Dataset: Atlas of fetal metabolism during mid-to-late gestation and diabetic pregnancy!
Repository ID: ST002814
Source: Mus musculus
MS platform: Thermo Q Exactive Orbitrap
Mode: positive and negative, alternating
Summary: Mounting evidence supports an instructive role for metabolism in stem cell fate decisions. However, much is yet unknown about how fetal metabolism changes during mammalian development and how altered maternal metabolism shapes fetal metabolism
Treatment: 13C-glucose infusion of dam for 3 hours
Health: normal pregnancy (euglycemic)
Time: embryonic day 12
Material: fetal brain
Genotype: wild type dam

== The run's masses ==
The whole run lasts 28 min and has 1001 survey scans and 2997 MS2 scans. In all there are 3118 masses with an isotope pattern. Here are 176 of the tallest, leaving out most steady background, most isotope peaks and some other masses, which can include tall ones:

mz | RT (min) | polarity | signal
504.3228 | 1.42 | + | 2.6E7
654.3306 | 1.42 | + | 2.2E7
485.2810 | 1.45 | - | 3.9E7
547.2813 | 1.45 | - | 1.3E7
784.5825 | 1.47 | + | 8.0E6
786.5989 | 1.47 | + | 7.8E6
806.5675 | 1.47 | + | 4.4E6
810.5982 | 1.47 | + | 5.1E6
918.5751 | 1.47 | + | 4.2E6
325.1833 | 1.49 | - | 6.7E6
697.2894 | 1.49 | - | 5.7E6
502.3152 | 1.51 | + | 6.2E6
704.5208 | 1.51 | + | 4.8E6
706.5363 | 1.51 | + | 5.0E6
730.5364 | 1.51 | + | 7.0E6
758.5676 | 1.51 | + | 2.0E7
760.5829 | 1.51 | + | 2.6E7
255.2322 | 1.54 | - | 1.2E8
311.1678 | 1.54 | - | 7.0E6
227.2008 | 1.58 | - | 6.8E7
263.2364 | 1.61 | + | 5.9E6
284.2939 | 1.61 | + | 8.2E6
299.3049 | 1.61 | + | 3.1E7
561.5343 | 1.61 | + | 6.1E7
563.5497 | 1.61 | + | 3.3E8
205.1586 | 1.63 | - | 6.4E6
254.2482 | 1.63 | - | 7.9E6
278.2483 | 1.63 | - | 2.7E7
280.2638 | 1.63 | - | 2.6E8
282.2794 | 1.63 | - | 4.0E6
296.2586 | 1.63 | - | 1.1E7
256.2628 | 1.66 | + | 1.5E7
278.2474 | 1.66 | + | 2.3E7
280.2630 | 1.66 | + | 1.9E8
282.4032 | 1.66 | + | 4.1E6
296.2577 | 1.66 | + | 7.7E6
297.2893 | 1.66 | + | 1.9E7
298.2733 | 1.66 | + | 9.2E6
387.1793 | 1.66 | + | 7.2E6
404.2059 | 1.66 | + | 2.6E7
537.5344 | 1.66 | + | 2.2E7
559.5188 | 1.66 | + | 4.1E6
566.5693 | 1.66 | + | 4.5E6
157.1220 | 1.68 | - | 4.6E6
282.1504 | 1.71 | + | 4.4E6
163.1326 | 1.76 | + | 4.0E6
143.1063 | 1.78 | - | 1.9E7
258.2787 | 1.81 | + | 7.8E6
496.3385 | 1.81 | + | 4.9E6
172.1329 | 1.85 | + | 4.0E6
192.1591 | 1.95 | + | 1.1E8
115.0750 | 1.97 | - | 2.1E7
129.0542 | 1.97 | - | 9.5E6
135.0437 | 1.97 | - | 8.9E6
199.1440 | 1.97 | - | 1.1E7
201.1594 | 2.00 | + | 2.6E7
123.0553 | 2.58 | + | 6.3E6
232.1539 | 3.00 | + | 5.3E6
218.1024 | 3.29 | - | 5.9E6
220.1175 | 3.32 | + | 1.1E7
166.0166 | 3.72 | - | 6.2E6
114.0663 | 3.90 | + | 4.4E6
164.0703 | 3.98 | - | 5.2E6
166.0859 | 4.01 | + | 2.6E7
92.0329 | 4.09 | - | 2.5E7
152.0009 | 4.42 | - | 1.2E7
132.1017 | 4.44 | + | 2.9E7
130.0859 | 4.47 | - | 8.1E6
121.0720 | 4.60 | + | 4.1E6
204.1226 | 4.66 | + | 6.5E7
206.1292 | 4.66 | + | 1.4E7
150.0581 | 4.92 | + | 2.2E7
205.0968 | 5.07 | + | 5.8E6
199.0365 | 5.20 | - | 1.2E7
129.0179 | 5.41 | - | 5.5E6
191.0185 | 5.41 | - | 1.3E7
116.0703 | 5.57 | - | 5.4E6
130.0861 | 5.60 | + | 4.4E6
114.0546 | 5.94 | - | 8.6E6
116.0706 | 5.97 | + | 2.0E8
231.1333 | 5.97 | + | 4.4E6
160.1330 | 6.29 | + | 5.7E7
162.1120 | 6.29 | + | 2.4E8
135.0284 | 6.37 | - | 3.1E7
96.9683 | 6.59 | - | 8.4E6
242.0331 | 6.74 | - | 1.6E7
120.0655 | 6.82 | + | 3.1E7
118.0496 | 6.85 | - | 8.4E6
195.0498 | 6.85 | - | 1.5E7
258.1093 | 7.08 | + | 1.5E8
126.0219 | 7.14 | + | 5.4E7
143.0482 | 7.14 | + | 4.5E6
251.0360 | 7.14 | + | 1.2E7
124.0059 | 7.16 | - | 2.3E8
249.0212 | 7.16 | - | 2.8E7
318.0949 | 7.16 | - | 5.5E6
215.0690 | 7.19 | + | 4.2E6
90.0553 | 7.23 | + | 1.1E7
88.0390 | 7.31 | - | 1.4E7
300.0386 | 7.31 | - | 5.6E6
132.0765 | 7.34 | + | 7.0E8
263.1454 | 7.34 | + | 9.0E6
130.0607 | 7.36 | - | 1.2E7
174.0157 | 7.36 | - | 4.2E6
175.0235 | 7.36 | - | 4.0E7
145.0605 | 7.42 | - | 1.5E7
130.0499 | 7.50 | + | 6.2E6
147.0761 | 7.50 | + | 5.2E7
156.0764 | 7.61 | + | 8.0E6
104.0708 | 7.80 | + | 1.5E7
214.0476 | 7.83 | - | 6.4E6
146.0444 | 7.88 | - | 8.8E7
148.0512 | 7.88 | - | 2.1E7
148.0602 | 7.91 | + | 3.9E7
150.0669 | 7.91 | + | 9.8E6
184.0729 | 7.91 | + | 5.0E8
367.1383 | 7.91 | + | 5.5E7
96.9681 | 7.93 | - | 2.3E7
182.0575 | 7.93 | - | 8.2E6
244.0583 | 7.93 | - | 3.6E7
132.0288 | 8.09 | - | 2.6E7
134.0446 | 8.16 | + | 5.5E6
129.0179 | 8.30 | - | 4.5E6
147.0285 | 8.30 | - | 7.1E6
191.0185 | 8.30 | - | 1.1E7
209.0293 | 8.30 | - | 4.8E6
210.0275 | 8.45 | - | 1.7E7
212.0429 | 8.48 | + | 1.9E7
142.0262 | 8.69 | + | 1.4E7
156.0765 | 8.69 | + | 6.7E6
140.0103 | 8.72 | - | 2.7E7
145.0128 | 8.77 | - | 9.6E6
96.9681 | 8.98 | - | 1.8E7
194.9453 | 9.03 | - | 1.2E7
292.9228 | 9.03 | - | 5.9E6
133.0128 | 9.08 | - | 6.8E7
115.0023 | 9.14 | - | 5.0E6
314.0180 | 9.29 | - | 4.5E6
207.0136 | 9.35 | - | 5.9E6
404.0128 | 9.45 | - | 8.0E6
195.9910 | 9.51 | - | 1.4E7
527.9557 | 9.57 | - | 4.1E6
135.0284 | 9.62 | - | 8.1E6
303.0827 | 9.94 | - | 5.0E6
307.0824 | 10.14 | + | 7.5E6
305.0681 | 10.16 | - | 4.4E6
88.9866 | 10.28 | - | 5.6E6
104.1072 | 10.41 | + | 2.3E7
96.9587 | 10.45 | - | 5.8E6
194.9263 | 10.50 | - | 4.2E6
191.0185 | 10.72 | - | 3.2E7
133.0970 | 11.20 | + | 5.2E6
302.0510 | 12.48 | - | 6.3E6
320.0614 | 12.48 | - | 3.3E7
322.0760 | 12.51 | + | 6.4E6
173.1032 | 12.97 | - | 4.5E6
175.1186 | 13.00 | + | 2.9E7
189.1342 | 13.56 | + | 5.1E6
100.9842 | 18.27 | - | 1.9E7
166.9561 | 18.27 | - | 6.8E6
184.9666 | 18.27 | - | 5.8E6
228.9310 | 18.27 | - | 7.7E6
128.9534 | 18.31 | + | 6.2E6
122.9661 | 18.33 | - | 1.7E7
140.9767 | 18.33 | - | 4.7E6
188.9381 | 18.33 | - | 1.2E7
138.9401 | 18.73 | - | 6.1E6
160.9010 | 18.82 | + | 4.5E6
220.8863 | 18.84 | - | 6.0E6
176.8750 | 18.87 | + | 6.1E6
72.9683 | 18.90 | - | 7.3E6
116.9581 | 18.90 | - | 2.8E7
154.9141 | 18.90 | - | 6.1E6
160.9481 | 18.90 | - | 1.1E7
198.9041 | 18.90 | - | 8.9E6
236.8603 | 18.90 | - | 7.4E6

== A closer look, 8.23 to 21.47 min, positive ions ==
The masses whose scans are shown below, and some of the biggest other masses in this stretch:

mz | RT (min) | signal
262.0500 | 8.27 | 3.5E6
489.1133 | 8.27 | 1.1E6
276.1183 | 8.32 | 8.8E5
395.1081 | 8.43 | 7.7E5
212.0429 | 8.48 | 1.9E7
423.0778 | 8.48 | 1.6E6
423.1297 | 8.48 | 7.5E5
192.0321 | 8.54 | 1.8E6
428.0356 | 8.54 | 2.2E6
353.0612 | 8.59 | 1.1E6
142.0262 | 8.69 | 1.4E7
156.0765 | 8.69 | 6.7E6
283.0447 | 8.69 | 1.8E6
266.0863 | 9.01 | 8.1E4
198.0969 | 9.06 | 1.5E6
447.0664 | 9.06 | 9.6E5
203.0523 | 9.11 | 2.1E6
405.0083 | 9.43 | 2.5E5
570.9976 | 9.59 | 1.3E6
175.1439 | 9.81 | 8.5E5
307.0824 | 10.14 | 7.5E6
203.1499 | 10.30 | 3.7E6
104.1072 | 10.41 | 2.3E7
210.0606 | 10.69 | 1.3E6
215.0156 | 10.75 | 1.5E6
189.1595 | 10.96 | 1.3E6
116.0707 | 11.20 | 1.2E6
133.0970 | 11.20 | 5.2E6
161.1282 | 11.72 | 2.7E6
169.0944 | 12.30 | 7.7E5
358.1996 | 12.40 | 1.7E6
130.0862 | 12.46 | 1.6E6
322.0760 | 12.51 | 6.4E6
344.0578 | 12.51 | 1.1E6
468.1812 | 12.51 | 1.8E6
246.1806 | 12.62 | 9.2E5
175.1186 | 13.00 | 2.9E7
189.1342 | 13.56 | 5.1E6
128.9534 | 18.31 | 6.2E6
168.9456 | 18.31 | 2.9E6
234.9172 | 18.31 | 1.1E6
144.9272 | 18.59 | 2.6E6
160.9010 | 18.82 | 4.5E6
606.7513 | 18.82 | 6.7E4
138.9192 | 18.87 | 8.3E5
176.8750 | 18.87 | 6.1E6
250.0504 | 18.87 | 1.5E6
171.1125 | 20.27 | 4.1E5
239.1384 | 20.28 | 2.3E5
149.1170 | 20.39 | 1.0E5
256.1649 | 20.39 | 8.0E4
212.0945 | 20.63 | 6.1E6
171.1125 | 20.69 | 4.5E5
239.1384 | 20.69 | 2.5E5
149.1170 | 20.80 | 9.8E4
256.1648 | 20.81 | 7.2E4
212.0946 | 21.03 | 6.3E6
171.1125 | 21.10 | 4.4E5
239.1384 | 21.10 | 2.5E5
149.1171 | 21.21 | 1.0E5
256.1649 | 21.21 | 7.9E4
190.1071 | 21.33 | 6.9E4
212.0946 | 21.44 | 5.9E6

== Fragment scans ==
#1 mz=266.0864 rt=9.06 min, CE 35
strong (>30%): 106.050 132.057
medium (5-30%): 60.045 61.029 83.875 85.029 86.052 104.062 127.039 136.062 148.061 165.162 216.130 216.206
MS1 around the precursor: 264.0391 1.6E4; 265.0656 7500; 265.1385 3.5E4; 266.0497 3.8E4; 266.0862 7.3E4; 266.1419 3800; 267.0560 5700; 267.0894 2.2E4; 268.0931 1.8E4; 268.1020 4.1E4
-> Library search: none. No confident formula. Fragments with one fitting formula: 127.039 C6H7O3+, 106.050 C3H8NO3+, 85.029 C4H5O2+, 61.029 C2H5O2+, 60.045 C2H6NO+.

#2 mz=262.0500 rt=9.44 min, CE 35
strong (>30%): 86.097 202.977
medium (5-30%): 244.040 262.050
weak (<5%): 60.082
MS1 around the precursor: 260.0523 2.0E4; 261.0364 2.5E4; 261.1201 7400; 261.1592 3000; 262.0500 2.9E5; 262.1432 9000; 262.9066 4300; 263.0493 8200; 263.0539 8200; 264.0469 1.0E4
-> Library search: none. Tentative formulas, best first: C6H17NO6PS+ 0.30; C11H13NNaO3S+ 0.28; C10H14Cl2N3O+ 0.11. Precursor loses H2O to 244.040, C3H9N to 202.977.

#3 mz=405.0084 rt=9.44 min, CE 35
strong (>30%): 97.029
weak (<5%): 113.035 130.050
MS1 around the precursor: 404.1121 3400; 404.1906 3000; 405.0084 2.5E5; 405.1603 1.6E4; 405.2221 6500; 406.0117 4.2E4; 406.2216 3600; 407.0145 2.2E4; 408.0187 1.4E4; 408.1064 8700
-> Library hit: Uridine 5'-diphosphate; C9H14N2O12P2; [M+H]+; O=c1nc(O)ccn1C1OC(COP(=O)(O)OP(=O)(O)O)C(O)C1O.
Fragment ions:
  113.035 = C4H5N2O2+ (*n1ccc(O)nc1=O)
  97.029 = C5H5O2+

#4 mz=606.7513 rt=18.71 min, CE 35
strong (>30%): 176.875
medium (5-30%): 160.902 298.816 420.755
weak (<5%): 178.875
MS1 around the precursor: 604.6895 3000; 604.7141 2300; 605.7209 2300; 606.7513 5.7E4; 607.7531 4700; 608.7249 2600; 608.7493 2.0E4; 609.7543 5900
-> Reads as inorganic or metal-containing ion.

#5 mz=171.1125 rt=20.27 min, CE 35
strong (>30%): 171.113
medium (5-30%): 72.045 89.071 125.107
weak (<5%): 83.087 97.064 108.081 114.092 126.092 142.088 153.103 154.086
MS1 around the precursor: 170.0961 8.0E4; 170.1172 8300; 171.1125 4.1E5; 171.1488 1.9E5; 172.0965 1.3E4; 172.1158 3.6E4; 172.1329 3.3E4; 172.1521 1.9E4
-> Composition C8H15N2O2+; not identified further.
Fragment ions:
  171.113 = C8H15N2O2+ precursor
  154.086 = C8H12NO2+ (NH3 lost)
  153.103 = C8H13N2O+ (H2O lost)
  126.092 = C7H12NO+ (CH3NO lost)
  125.107 = C7H13N2+ (CH2O2 lost)
  114.092 = C6H12NO+ (C2H3NO lost)
  108.081 = C7H10N+ (CH5NO2 lost)
  89.071 = C3H9N2O+ (C5H6O lost)
  83.087 = C6H11+ (C2H4N2O2 lost)
  72.045 = C3H6NO+ (C5H9NO lost)
Possible structures for C8H14N2O2 [M+H]+ (probability):
  0.10 1,5-diazecane-2,6-dione, O=C1CCCCNC(=O)CCN1
  0.90 something else

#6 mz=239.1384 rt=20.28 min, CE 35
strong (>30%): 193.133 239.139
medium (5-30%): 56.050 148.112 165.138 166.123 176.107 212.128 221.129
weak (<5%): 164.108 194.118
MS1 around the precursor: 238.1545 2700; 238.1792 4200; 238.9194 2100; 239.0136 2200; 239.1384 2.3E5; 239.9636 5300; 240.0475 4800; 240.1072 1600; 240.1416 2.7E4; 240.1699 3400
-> Composition C12H19N2O3+; not identified further. Likely class: Carboxylic acids and derivatives.
Fragment ions:
  239.139 = C12H19N2O3+ precursor
  221.129 = C12H17N2O2+ (H2O lost)
  212.128 = C11H18NO3+ (HCN lost)
  193.133 = C11H17N2O+ (CH2O2 lost)
  176.107 = C11H14NO+ (CH5NO2 lost)
  166.123 = C10H16NO+ (C2H3NO2 lost)
  165.138 = C10H17N2+ (C2H2O3 lost)
  164.108 = C10H14NO+ (C2H5NO2 lost)
  148.112 = C10H14N+ (C2H5NO3 lost)
  56.050 = C3H6N+ (C9H13NO3 lost)
Possible structures for C12H18N2O3 [M+H]+ (probability):
  0.04 O=C(O)C1C2CNCC(C2)C2CCCC(=O)N21
  0.04 2-amino-6-(2-formyl-5-methylpyrrol-1-yl)hexanoic acid, Cc1ccc(C=O)n1CCCCC(N)C(=O)O (in silico)
  0.03 O=C(O)C1CC2(CN1)CC1(CCCC1)NC2=O
  0.89 something else

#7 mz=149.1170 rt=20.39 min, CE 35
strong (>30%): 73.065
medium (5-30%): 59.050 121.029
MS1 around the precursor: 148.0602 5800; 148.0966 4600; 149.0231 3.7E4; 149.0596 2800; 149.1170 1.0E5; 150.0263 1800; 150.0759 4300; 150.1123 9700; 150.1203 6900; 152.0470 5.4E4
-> Ion C7H17O3+, likely [M+H]+ of C7H16O3; structure open. Likely class: Organooxygen compounds.
Fragment ions:
  73.065 = C4H9O+ (C3H8O2 lost)
Possible structures for C7H16O3 [M+H]+ (probability):
  0.21 1-(1-methoxypropan-2-yloxy)propan-2-ol, COCC(C)OCC(C)O
  0.03 2-(2-methoxypropoxy)propan-1-ol, COC(C)COC(C)CO
  0.76 something else

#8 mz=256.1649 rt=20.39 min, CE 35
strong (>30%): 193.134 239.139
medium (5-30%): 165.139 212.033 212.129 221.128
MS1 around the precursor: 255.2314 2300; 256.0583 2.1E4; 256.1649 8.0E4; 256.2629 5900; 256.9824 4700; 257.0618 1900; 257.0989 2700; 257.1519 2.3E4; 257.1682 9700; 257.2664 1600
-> Ion C12H22N3O3+, likely [M+NH4]+ of C12H18N2O3; structure open.
Fragment ions:
  239.139 = C12H19N2O3+ (NH3 lost)
  221.128 = C12H17N2O2+ (H2O + NH3 lost)
  212.129 = C11H18NO3+ (CH4N2 lost)
  193.134 = C11H17N2O+ (CH5NO2 lost)
  165.139 = C10H17N2+ (C2H5NO3 lost)

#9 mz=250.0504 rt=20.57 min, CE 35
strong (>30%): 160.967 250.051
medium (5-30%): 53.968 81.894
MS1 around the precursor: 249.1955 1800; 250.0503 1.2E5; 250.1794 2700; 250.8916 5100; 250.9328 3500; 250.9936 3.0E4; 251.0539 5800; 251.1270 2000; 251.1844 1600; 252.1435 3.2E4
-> Composition C7H17KNO4S+; not identified further. This ion alone may not settle the call.
Fragment ions:
  250.051 = C7H17KNO4S+ precursor
  160.967 = C3H6KO3S+ (C4H11NO lost)

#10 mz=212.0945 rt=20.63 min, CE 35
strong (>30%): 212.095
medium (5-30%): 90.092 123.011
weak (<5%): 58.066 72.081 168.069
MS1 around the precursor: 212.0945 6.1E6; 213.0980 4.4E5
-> Composition C7H18NO4S+; not identified further. Likely class: Organic sulfonic acids and derivatives.
Fragment ions:
  212.095 = C7H18NO4S+ precursor
  168.069 = C5H14NO3S+ (C2H4O lost)
  123.011 = C3H7O3S+ (C4H11NO lost)
  90.092 = C4H12NO+ (C3H6O3S lost)
  72.081 = C4H10N+ (C3H8O4S lost)
  58.066 = C3H8N+ (C4H10O4S lost)

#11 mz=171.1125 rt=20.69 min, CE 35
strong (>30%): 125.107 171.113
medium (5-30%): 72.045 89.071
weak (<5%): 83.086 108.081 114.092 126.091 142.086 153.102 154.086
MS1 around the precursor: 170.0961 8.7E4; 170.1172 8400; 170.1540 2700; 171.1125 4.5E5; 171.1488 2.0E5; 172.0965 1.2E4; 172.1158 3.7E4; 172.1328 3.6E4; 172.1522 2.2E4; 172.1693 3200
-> Composition C8H15N2O2+; not identified further.
Fragment ions:
  171.113 = C8H15N2O2+ precursor
  154.086 = C8H12NO2+ (NH3 lost)
  153.102 = C8H13N2O+ (H2O lost)
  142.086 = C7H12NO2+ (CH3N lost)
  126.091 = C7H12NO+ (CH3NO lost)
  125.107 = C7H13N2+ (CH2O2 lost)
  114.092 = C6H12NO+ (C2H3NO lost)
  108.081 = C7H10N+ (CH5NO2 lost)
  89.071 = C3H9N2O+ (C5H6O lost)
  83.086 = C6H11+ (C2H4N2O2 lost)
  72.045 = C3H6NO+ (C5H9NO lost)
Possible structures for C8H14N2O2 [M+H]+ (probability):
  0.10 1,5-diazecane-2,6-dione, O=C1CCCCNC(=O)CCN1
  0.90 something else

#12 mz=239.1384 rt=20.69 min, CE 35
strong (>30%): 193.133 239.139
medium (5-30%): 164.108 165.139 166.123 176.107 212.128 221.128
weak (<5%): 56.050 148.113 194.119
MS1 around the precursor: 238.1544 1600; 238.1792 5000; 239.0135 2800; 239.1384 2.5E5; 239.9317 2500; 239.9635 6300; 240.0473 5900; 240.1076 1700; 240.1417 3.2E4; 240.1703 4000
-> Composition C12H19N2O3+; not identified further. Likely class: Carboxylic acids and derivatives.
Fragment ions:
  239.139 = C12H19N2O3+ precursor
  221.128 = C12H17N2O2+ (H2O lost)
  212.128 = C11H18NO3+ (HCN lost)
  194.119 = C11H16NO2+ (CH3NO lost)
  193.133 = C11H17N2O+ (CH2O2 lost)
  176.107 = C11H14NO+ (CH5NO2 lost)
  166.123 = C10H16NO+ (C2H3NO2 lost)
  165.139 = C10H17N2+ (C2H2O3 lost)
  164.108 = C10H14NO+ (C2H5NO2 lost)
  56.050 = C3H6N+ (C9H13NO3 lost)
Possible structures for C12H18N2O3 [M+H]+ (probability):
  0.04 O=C(O)C1C2CNCC(C2)C2CCCC(=O)N21
  0.04 2-amino-6-(2-formyl-5-methylpyrrol-1-yl)hexanoic acid, Cc1ccc(C=O)n1CCCCC(N)C(=O)O (in silico)
  0.03 O=C(O)C1CC2(CN1)CC1(CCCC1)NC2=O
  0.89 something else

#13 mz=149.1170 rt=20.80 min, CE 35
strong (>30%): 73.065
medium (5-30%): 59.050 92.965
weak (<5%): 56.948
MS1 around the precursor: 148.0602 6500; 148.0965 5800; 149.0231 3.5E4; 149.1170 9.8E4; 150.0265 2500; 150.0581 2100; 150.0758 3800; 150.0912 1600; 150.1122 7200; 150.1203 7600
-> Composition C7H17O3+; not identified further. Likely class: Organooxygen compounds.
Fragment ions:
  73.065 = C4H9O+ (C3H8O2 lost)
  59.050 = C3H7O+ (C4H10O2 lost)

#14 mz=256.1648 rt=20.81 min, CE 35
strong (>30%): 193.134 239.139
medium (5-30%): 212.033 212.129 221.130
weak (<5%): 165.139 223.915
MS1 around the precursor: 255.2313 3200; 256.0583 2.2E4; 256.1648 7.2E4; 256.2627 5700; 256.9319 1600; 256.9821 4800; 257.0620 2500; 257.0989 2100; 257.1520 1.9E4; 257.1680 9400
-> Ion C12H22N3O3+, likely [M+NH4]+ of C12H18N2O3; structure open.
Fragment ions:
  239.139 = C12H19N2O3+ (NH3 lost)
  221.130 = C12H17N2O2+ (H2O + NH3 lost)
  212.129 = C11H18NO3+ (CH4N2 lost)
  193.134 = C11H17N2O+ (CH5NO2 lost)
  165.139 = C10H17N2+ (C2H5NO3 lost)

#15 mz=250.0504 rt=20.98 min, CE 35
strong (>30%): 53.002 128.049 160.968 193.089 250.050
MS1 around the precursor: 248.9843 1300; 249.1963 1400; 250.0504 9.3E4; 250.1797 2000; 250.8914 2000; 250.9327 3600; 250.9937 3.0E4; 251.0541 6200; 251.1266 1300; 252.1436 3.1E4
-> Composition C7H17KNO4S+; not identified further. This ion alone may not settle the call.
Fragment ions:
  250.050 = C7H17KNO4S+ precursor
  160.968 = C3H6KO3S+ (C4H11NO lost)
  53.002 = C3HO+

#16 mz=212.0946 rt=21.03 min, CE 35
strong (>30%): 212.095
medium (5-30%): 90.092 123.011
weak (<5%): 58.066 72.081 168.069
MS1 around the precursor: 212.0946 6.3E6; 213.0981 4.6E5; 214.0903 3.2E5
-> Composition C7H18NO4S+; not identified further. Likely class: Organic sulfonic acids and derivatives.
Fragment ions:
  212.095 = C7H18NO4S+ precursor
  168.069 = C5H14NO3S+ (C2H4O lost)
  123.011 = C3H7O3S+ (C4H11NO lost)
  90.092 = C4H12NO+ (C3H6O3S lost)
  72.081 = C4H10N+ (C3H8O4S lost)
  58.066 = C3H8N+ (C4H10O4S lost)

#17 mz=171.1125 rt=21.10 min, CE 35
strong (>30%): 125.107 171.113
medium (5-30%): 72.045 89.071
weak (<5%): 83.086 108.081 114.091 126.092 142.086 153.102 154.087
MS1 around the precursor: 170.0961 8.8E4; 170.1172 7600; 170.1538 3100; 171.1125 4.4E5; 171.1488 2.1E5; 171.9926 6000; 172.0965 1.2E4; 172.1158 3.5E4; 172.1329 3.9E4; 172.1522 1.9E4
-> Composition C8H15N2O2+; not identified further.
Fragment ions:
  171.113 = C8H15N2O2+ precursor
  154.087 = C8H12NO2+ (NH3 lost)
  153.102 = C8H13N2O+ (H2O lost)
  142.086 = C7H12NO2+ (CH3N lost)
  126.092 = C7H12NO+ (CH3NO lost)
  125.107 = C7H13N2+ (CH2O2 lost)
  114.091 = C6H12NO+ (C2H3NO lost)
  108.081 = C7H10N+ (CH5NO2 lost)
  89.071 = C3H9N2O+ (C5H6O lost)
  83.086 = C6H11+ (C2H4N2O2 lost)
  72.045 = C3H6NO+ (C5H9NO lost)
Possible structures for C8H14N2O2 [M+H]+ (probability):
  0.10 1,5-diazecane-2,6-dione, O=C1CCCCNC(=O)CCN1
  0.90 something else

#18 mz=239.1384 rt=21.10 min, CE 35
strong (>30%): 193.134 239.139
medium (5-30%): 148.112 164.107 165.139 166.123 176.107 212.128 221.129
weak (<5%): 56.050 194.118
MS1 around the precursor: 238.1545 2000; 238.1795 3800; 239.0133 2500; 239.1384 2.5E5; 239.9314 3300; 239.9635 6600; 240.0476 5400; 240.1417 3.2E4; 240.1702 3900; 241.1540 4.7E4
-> Composition C12H19N2O3+; not identified further. Likely class: Carboxylic acids and derivatives.
Fragment ions:
  239.139 = C12H19N2O3+ precursor
  221.129 = C12H17N2O2+ (H2O lost)
  212.128 = C11H18NO3+ (HCN lost)
  194.118 = C11H16NO2+ (CH3NO lost)
  193.134 = C11H17N2O+ (CH2O2 lost)
  176.107 = C11H14NO+ (CH5NO2 lost)
  166.123 = C10H16NO+ (C2H3NO2 lost)
  165.139 = C10H17N2+ (C2H2O3 lost)
  164.107 = C10H14NO+ (C2H5NO2 lost)
  148.112 = C10H14N+ (C2H5NO3 lost)
Possible structures for C12H18N2O3 [M+H]+ (probability):
  0.04 O=C(O)C1C2CNCC(C2)C2CCCC(=O)N21
  0.04 2-amino-6-(2-formyl-5-methylpyrrol-1-yl)hexanoic acid, Cc1ccc(C=O)n1CCCCC(N)C(=O)O (in silico)
  0.03 O=C(O)C1CC2(CN1)CC1(CCCC1)NC2=O
  0.89 something else

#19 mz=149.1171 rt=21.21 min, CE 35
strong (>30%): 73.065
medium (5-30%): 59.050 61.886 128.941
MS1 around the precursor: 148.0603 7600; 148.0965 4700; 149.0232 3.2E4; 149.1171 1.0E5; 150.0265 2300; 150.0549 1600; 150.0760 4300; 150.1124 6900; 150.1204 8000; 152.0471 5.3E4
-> Composition C7H17O3+; not identified further.
Fragment ions:
  73.065 = C4H9O+ (C3H8O2 lost)
  59.050 = C3H7O+ (C4H10O2 lost)
Possible structures for C7H16O3 [M+H]+ (probability):
  0.22 1-(1-methoxypropan-2-yloxy)propan-2-ol, COCC(C)OCC(C)O
  0.78 something else

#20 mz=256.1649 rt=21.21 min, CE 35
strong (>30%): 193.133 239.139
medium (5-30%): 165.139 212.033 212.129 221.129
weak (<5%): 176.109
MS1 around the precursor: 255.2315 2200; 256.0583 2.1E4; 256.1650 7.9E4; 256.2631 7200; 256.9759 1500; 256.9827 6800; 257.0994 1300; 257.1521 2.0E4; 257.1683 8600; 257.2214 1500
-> Ion C12H22N3O3+, likely [M+NH4]+ of C12H18N2O3; structure open.
Fragment ions:
  239.139 = C12H19N2O3+ (NH3 lost)
  221.129 = C12H17N2O2+ (H2O + NH3 lost)
  212.129 = C11H18NO3+ (CH4N2 lost)
  193.133 = C11H17N2O+ (CH5NO2 lost)
  165.139 = C10H17N2+ (C2H5NO3 lost)

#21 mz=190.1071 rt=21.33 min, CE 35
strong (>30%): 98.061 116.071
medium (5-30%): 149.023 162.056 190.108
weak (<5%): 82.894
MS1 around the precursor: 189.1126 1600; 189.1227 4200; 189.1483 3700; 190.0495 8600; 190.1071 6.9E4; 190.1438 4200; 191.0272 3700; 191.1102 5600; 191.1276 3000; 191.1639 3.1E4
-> Composition C8H16NO4+; not identified further. Likely class: Carboxylic acids and derivatives.
Fragment ions:
  190.108 = C8H16NO4+ precursor
  116.071 = C5H10NO2+ (C3H6O2 lost)
  98.061 = C5H8NO+ (C3H8O3 lost)

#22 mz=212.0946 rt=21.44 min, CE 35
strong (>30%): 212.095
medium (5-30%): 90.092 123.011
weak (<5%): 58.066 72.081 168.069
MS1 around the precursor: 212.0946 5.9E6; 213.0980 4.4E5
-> Composition C7H18NO4S+; not identified further. Likely class: Organic sulfonic acids and derivatives.
Fragment ions:
  212.095 = C7H18NO4S+ precursor
  168.069 = C5H14NO3S+ (C2H4O lost)
  123.011 = C3H7O3S+ (C4H11NO lost)
  90.092 = C4H12NO+ (C3H6O3S lost)
  72.081 = C4H10N+ (C3H8O4S lost)
  58.066 = C3H8N+ (C4H10O4S lost)

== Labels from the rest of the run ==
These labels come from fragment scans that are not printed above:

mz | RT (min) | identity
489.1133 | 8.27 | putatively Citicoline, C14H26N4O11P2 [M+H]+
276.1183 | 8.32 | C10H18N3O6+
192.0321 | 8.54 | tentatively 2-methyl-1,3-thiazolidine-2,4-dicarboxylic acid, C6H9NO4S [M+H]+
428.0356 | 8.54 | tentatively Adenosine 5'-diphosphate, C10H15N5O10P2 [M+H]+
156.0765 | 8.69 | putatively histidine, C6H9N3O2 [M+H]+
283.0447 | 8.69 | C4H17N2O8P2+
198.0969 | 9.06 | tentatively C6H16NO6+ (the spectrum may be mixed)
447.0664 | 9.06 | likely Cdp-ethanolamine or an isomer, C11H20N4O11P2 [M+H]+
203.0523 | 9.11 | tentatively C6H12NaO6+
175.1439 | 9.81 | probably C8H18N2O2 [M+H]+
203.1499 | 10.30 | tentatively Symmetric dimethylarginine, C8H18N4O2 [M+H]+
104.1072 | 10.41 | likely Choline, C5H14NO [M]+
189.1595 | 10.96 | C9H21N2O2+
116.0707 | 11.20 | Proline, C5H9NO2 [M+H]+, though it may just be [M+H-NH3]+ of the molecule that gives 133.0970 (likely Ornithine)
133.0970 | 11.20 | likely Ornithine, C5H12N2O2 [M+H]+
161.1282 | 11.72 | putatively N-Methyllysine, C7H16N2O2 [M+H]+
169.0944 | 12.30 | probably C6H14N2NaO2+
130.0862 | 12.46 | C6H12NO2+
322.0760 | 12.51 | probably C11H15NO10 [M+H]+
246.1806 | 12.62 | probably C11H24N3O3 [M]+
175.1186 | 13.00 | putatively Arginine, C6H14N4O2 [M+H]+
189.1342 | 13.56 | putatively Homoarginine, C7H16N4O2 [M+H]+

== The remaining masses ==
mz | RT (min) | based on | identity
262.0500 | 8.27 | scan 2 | unlabelled
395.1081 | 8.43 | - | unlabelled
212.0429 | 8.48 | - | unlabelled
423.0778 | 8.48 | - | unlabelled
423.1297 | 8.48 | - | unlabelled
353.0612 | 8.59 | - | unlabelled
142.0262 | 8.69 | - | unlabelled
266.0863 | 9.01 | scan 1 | unlabelled
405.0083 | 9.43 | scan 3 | putatively Uridine 5'-diphosphate, C9H14N2O12P2 [M+H]+
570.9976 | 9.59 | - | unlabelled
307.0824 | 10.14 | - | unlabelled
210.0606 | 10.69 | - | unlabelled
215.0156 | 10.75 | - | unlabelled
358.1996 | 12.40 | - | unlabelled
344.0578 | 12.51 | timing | probably [M+Na]+ of the molecule that gives 322.0760 (C11H15NO10)
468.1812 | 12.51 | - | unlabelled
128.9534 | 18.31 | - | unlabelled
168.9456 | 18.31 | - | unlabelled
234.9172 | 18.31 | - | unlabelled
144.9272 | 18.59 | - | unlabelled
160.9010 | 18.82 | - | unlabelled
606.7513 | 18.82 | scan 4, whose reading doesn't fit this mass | unlabelled
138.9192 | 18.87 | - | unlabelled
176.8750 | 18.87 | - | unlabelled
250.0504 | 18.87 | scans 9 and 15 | probably C7H17KNO4S+
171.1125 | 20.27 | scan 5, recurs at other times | C8H15N2O2+ (perhaps background, or a peak's tail)
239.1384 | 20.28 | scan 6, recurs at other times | C12H19N2O3+ (perhaps background, or a peak's tail)
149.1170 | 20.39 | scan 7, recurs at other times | probably C7H16O3 [M+H]+ (perhaps background, or a peak's tail)
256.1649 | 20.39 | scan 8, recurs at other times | probably C12H18N2O3 [M+NH4]+ (perhaps background, or a peak's tail)
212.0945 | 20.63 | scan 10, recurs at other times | C7H18NO4S+ (perhaps background, or a peak's tail)
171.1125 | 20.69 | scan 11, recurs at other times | C8H15N2O2+ (perhaps background, or a peak's tail)
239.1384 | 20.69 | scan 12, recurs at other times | C12H19N2O3+ (perhaps background, or a peak's tail)
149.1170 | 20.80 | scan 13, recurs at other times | C7H17O3+ (perhaps background, or a peak's tail)
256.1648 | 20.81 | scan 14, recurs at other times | probably C12H18N2O3 [M+NH4]+ (perhaps background, or a peak's tail)
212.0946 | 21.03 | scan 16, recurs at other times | C7H18NO4S+ (perhaps background, or a peak's tail)
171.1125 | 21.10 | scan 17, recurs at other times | C8H15N2O2+ (perhaps background, or a peak's tail)
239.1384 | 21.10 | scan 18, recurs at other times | C12H19N2O3+ (perhaps background, or a peak's tail)
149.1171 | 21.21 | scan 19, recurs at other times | C7H17O3+ (perhaps background, or a peak's tail)
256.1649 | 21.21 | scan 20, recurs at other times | probably C12H18N2O3 [M+NH4]+ (perhaps background, or a peak's tail)
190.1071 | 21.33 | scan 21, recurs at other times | C8H16NO4+ (perhaps background, or a peak's tail)
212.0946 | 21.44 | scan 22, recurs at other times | C7H18NO4S+ (perhaps background, or a peak's tail)

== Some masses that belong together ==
- At 12.51 min, 2 masses probably come from one molecule, C11H15NO10: 322.0760 [M+H]+ and 344.0578 [M+Na]+.